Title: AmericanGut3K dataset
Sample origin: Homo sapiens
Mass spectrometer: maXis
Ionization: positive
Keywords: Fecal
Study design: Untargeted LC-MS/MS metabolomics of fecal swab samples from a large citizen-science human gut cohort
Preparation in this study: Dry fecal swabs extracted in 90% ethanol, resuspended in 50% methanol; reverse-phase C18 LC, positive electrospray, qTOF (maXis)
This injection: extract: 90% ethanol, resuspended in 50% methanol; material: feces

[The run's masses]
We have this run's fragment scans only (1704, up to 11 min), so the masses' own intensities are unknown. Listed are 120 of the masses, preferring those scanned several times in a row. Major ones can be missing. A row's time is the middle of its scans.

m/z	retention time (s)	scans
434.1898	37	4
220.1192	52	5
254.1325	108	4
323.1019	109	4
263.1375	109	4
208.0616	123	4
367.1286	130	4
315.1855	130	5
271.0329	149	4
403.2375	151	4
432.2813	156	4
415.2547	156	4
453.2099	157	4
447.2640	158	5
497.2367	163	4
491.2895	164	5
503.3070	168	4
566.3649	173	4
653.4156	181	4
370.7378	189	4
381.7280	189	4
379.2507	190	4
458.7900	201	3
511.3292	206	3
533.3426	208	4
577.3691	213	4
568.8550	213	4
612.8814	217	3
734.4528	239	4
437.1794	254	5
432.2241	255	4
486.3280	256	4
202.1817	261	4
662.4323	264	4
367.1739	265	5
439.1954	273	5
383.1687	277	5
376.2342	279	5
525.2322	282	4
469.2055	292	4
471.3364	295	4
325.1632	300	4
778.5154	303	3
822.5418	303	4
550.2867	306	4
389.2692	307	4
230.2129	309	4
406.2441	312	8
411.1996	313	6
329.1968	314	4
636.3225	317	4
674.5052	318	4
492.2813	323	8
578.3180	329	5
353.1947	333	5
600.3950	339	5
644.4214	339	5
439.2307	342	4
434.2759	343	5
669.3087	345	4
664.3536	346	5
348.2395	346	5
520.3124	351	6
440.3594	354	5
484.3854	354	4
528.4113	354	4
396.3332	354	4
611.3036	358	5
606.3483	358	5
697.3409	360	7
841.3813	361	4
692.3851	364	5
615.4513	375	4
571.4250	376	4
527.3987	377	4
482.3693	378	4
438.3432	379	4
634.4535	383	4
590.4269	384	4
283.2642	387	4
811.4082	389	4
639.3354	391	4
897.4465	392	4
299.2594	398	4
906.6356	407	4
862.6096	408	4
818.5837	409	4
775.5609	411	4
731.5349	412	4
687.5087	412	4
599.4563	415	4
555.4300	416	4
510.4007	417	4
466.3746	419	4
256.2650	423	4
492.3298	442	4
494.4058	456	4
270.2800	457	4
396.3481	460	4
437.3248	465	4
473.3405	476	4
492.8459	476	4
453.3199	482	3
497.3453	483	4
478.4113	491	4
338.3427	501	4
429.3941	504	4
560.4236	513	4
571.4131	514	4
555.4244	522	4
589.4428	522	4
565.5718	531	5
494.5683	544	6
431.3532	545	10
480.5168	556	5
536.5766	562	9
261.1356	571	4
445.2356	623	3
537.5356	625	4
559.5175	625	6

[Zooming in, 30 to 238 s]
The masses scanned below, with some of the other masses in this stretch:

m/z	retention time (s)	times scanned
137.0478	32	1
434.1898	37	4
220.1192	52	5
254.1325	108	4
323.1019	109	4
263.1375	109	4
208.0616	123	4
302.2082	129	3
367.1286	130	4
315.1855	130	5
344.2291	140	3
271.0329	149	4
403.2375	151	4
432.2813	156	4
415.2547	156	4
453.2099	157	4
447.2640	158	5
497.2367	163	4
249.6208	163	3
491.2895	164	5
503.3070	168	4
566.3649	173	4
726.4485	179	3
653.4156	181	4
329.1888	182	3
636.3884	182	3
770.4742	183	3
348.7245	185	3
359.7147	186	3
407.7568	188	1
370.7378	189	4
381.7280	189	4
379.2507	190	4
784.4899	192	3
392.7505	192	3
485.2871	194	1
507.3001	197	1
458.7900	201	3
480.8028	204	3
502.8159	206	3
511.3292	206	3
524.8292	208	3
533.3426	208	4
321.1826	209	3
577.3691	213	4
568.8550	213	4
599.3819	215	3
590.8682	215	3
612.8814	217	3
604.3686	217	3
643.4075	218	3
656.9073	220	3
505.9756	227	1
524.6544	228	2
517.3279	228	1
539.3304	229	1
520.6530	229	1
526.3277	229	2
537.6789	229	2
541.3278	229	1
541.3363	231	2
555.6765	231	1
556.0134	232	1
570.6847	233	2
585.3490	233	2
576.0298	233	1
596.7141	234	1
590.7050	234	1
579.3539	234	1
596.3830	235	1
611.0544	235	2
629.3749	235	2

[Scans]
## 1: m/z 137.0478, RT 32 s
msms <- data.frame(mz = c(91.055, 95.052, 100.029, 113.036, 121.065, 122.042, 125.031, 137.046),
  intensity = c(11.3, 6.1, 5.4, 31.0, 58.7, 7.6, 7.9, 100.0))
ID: Fragments with one fitting formula: 91.055 C7H7+. Possible markers: 91.055 (benzyl or tropylium). No formula scored well. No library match.

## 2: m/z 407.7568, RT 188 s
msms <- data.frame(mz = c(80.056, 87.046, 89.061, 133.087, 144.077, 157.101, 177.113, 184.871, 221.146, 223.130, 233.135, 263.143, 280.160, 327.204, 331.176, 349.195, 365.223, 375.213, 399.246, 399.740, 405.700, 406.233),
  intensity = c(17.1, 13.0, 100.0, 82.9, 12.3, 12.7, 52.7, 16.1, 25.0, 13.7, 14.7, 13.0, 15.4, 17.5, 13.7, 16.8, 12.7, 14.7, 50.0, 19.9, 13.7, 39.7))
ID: Fragments with one fitting formula: 157.101 C12H13+. No formula scored well. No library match.

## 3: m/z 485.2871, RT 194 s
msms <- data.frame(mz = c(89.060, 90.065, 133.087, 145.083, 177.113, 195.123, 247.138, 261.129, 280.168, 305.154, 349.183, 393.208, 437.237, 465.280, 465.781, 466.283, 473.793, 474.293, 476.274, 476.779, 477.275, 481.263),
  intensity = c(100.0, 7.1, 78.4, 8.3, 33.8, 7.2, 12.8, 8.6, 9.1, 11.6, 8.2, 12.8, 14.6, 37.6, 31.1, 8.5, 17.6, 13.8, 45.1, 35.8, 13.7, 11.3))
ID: Losses from the precursor: HF to 465.280. Fragments with one fitting formula: 89.060 C4H9O2+. Possible markers: 89.060 (polyethylene glycol unit). No formula scored well. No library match.

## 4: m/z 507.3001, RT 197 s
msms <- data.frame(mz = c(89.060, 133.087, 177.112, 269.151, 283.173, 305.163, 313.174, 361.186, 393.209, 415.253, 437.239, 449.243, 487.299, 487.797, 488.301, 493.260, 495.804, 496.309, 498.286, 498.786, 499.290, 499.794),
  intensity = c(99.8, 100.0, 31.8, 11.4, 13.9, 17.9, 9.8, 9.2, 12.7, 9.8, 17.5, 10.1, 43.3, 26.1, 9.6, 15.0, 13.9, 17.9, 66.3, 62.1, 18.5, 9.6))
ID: Fragments with one fitting formula: 89.060 C4H9O2+. Possible markers: 89.060 (polyethylene glycol unit). No formula scored well. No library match.

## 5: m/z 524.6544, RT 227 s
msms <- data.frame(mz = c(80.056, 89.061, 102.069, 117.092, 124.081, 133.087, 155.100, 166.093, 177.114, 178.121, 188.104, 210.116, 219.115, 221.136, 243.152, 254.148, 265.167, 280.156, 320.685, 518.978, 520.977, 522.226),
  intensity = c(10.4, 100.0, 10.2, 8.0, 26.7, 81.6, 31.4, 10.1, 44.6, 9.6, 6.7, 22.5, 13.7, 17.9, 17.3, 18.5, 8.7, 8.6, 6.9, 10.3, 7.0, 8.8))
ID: No formula scored well. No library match.

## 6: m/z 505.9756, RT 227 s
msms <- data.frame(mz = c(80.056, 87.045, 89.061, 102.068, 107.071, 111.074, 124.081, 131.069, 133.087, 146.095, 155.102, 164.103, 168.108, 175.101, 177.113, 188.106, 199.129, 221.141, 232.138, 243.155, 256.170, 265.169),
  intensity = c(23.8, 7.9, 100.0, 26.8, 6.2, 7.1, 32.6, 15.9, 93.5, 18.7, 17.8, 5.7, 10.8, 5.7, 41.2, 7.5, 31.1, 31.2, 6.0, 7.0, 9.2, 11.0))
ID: Fragments with one fitting formula: 146.095 C10H12N+, 107.071 C4H11O3+, 87.045 C4H7O2+. No formula scored well. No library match.

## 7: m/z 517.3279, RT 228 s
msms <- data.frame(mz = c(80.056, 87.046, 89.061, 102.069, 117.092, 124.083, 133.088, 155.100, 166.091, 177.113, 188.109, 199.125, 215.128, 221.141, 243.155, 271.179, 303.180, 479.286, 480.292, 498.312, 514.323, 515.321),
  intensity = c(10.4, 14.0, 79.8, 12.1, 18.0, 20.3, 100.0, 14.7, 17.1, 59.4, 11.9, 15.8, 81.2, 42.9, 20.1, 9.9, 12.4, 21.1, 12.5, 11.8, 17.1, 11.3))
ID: Best ion formula, uncertain: C27H50O7P+. This scan alone may not settle the call.

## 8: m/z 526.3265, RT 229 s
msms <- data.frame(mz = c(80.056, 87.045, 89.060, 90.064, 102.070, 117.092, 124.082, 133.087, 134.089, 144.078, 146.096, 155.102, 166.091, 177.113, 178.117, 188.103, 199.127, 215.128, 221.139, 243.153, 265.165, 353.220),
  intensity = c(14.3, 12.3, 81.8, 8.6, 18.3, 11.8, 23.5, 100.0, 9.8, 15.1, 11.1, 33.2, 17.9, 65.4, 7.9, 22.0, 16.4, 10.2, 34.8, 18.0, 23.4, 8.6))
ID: Fragments with one fitting formula: 146.096 C10H12N+, 89.060 C4H9O2+, 87.045 C4H7O2+. Possible markers: 89.060 (polyethylene glycol unit). No formula scored well. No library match.

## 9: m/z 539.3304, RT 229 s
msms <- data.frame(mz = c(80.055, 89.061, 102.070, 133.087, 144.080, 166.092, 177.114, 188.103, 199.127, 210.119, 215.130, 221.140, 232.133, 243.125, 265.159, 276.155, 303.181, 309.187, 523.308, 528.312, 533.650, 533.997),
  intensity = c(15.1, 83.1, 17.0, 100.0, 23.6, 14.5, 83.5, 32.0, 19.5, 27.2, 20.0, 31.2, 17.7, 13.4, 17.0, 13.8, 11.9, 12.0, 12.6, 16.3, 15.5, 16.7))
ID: Fragments with one fitting formula: 144.080 C10H10N+. No formula scored well. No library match.

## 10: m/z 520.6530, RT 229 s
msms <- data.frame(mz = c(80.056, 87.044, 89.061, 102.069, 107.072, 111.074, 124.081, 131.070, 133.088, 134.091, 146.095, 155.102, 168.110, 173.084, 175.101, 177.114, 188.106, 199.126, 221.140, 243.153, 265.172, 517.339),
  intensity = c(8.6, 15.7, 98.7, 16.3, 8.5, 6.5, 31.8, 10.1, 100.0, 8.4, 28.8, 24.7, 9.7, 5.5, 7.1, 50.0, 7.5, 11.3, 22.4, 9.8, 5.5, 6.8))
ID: Fragments with one fitting formula: 131.070 C6H11O3+, 87.044 C4H7O2+. No formula scored well. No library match.

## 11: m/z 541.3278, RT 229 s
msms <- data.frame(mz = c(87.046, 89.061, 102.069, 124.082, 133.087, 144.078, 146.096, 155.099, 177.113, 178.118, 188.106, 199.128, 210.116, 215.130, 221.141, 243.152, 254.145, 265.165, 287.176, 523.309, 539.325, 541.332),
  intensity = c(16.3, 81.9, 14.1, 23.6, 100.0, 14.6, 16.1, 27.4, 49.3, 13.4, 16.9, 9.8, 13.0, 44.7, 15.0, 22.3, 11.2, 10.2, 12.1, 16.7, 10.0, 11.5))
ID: Fragments with one fitting formula: 146.096 C10H12N+, 89.061 C4H9O2+. Possible markers: 89.061 (polyethylene glycol unit). No formula scored well. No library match.

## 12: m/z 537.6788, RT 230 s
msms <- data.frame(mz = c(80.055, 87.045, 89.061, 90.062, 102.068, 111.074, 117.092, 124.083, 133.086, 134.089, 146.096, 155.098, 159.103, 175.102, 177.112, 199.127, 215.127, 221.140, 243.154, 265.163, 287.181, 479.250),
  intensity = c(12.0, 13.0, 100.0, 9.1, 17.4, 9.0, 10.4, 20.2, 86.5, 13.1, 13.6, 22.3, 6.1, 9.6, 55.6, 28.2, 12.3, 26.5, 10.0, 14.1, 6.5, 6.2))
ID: Fragments with one fitting formula: 146.096 C10H12N+, 89.061 C4H9O2+. Possible markers: 89.061 (polyethylene glycol unit). No formula scored well. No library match.

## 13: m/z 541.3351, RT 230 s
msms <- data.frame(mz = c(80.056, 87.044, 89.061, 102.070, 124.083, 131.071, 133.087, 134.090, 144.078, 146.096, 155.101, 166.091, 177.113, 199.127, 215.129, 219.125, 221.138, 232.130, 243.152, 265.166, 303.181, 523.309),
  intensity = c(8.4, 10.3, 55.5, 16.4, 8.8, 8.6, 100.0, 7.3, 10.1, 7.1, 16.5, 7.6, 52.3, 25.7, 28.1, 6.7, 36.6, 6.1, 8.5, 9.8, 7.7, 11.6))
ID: Fragments with one fitting formula: 146.096 C10H12N+, 131.071 C6H11O3+, 87.044 C4H7O2+. No formula scored well. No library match.

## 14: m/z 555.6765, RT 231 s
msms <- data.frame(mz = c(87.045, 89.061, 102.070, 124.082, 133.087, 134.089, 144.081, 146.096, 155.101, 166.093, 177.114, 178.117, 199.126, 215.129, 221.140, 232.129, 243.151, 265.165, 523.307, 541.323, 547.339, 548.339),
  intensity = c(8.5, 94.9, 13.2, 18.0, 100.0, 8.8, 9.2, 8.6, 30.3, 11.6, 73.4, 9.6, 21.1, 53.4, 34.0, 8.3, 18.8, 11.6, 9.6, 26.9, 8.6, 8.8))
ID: Fragments with one fitting formula: 146.096 C10H12N+, 144.081 C10H10N+. No formula scored well. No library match.

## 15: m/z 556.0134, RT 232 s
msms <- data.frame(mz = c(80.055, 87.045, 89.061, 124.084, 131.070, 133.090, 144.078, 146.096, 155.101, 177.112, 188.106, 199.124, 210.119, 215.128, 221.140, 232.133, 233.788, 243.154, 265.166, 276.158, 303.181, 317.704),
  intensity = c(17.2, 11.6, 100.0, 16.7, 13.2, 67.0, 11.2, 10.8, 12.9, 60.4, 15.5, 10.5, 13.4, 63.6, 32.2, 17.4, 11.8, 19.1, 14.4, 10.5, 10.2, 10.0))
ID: Fragments with one fitting formula: 146.096 C10H12N+, 87.045 C4H7O2+. No formula scored well. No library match.

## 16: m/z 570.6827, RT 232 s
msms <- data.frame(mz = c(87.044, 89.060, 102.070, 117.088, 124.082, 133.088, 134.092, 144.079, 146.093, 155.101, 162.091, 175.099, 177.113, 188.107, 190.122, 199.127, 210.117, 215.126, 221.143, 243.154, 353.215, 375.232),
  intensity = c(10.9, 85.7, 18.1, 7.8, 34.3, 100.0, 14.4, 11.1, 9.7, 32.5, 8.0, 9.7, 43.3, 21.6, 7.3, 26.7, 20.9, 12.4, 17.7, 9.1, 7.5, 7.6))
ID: Fragments with one fitting formula: 89.060 C4H9O2+, 87.044 C4H7O2+. Possible markers: 89.060 (polyethylene glycol unit). No formula scored well. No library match.

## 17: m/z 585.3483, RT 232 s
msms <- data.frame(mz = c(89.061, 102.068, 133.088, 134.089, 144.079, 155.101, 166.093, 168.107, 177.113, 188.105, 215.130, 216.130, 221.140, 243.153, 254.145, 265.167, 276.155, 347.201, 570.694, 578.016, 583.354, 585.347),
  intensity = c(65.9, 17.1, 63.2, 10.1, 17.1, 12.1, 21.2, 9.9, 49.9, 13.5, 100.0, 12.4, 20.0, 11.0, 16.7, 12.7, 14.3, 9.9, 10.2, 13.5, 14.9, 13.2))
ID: Best ion formula, uncertain: C27H53O13+. This scan alone may not settle the call.

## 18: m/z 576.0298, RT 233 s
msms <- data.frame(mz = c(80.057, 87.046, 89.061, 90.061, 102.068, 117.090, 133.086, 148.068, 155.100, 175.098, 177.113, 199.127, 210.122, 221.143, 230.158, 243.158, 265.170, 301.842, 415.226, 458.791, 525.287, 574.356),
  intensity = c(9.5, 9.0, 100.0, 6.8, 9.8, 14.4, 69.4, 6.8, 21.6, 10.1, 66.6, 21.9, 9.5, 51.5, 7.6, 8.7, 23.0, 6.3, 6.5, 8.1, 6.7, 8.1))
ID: No formula scored well. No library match.

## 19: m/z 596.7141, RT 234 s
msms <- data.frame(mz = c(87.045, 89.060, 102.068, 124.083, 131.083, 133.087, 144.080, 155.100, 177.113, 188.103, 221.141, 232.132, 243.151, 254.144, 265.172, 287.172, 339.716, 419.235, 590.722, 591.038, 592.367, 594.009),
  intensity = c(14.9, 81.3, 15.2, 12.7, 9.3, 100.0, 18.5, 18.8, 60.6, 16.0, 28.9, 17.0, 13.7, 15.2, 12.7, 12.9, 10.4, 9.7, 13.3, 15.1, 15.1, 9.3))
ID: Fragments with one fitting formula: 144.080 C10H10N+, 89.060 C4H9O2+. Possible markers: 89.060 (polyethylene glycol unit). No formula scored well. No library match.

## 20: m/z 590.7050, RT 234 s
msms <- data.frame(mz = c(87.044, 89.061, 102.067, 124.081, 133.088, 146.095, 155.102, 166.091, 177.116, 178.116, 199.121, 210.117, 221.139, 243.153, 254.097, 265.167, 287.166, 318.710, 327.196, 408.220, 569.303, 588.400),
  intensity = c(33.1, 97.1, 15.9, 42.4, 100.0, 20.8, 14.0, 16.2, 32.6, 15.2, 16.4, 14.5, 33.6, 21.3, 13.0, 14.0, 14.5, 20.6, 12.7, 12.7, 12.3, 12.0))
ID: Fragments with one fitting formula: 146.095 C10H12N+, 89.061 C4H9O2+, 87.044 C4H7O2+. Possible markers: 89.061 (polyethylene glycol unit). No formula scored well. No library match.

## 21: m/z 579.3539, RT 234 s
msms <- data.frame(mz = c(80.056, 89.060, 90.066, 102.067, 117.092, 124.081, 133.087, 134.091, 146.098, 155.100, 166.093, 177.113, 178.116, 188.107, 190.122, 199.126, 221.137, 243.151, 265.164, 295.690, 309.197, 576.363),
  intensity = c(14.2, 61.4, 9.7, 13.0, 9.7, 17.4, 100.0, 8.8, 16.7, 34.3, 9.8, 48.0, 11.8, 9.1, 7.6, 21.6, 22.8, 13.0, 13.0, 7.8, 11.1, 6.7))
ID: Best ion formula, uncertain: C32H51O9+. This scan alone may not settle the call.

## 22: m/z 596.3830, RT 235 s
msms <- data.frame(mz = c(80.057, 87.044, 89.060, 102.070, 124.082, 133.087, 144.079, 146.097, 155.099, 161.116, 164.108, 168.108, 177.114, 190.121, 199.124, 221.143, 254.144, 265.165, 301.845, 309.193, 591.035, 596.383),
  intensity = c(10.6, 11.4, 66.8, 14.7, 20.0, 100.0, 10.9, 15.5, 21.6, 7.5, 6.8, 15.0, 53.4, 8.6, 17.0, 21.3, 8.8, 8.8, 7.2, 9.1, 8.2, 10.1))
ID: Best ion formula, uncertain: C32H54NO9+. Another ion of the same compound would help confirm this.

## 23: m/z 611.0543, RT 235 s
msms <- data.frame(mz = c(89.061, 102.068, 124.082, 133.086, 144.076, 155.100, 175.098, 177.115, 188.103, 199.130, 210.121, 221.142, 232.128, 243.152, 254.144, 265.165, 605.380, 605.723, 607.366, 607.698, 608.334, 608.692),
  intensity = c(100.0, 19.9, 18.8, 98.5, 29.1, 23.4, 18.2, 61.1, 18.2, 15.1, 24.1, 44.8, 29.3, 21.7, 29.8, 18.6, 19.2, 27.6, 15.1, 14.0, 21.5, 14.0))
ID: Best ion formula, uncertain: C25H23BrF3N4O4S+. This scan alone may not settle the call.

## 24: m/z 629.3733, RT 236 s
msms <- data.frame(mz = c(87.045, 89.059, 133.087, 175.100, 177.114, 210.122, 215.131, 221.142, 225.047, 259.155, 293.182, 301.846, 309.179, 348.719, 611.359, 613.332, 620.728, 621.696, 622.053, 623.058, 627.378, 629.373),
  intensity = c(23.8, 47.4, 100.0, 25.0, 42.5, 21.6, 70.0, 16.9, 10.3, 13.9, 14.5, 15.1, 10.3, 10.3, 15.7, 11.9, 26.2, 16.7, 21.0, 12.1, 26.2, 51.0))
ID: Best ion formula, uncertain: C29H57O14+.

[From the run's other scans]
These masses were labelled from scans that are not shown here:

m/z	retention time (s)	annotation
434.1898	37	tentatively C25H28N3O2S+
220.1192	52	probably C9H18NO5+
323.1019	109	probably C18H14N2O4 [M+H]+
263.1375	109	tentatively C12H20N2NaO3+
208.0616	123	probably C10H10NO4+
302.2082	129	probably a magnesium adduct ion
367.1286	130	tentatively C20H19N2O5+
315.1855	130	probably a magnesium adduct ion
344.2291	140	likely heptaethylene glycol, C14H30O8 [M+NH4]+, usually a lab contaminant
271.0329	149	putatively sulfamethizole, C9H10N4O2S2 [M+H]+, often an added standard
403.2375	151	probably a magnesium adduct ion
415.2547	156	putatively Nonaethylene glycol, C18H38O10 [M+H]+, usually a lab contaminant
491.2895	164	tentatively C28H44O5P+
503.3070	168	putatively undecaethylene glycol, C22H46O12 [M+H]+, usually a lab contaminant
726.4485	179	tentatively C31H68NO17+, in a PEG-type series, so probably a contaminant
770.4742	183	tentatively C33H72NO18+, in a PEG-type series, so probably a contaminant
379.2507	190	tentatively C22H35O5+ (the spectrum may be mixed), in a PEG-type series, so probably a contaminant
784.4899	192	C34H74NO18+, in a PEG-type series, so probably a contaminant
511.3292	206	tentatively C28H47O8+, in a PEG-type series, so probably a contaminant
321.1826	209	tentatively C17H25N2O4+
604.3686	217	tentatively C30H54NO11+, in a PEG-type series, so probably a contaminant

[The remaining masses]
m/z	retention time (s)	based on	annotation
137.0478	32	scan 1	unknown
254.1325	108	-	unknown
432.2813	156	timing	probably [M+NH4]+ of the molecule that gives 415.2547 (putatively Nonaethylene glycol), usually a lab contaminant
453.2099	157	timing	probably [M+K]+ of the molecule that gives 415.2547 (putatively Nonaethylene glycol), usually a lab contaminant
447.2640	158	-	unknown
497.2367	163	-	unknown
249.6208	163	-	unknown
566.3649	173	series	probably an ethoxylated polymer, one of a series with steps of C2H4O
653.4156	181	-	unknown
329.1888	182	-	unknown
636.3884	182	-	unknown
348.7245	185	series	probably an ethoxylated polymer, one of a series with steps of C2H4O
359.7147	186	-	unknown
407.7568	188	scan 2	unknown
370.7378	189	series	probably an ethoxylated polymer, one of a series with steps of C2H4O
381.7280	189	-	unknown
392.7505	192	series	probably an ethoxylated polymer, one of a series with steps of C2H4O
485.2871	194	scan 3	unknown
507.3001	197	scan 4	unknown
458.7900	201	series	probably an ethoxylated polymer, one of a series with steps of C2H4O
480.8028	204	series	probably an ethoxylated polymer, one of a series with steps of C2H4O
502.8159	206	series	probably an ethoxylated polymer, one of a series with steps of C2H4O
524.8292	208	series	probably an ethoxylated polymer, one of a series with steps of C2H4O
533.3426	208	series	probably an ethoxylated polymer, one of a series with steps of C2H4O
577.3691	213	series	probably an ethoxylated polymer, one of a series with steps of C2H4O
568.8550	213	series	probably an ethoxylated polymer, one of a series with steps of C2H4O
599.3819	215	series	probably an ethoxylated polymer, one of a series with steps of C2H4O
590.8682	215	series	probably an ethoxylated polymer, one of a series with steps of C2H4O
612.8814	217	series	probably an ethoxylated polymer, one of a series with steps of C2H4O
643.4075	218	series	probably an ethoxylated polymer, one of a series with steps of C2H4O
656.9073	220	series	probably an ethoxylated polymer, one of a series with steps of C2H4O
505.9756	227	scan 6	unknown
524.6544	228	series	probably an ethoxylated polymer, one of a series with steps of C2H4O
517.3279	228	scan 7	tentatively C27H50O7P+, in a PEG-type series, so probably a contaminant
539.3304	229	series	probably an ethoxylated polymer, one of a series with steps of C2H4O
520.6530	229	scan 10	unknown
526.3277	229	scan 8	unknown
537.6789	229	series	probably an ethoxylated polymer, one of a series with steps of C2H4O
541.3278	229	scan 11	unknown
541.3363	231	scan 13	unknown
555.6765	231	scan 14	unknown
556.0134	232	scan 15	unknown
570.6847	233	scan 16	unknown
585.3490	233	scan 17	tentatively C27H53O13+
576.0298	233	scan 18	unknown
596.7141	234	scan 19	unknown
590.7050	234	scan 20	unknown
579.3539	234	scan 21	tentatively C32H51O9+
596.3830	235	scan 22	tentatively C32H54NO9+, in a PEG-type series, so probably a contaminant
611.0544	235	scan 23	tentatively C25H23BrF3N4O4S+
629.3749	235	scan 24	tentatively C29H57O14+

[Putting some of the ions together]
- At 156 s, 3 masses probably come from one molecule, putatively Nonaethylene glycol (C18H38O10), usually a lab contaminant: 415.2547 [M+H]+, 432.2813 [M+NH4]+ and 453.2099 [M+K]+.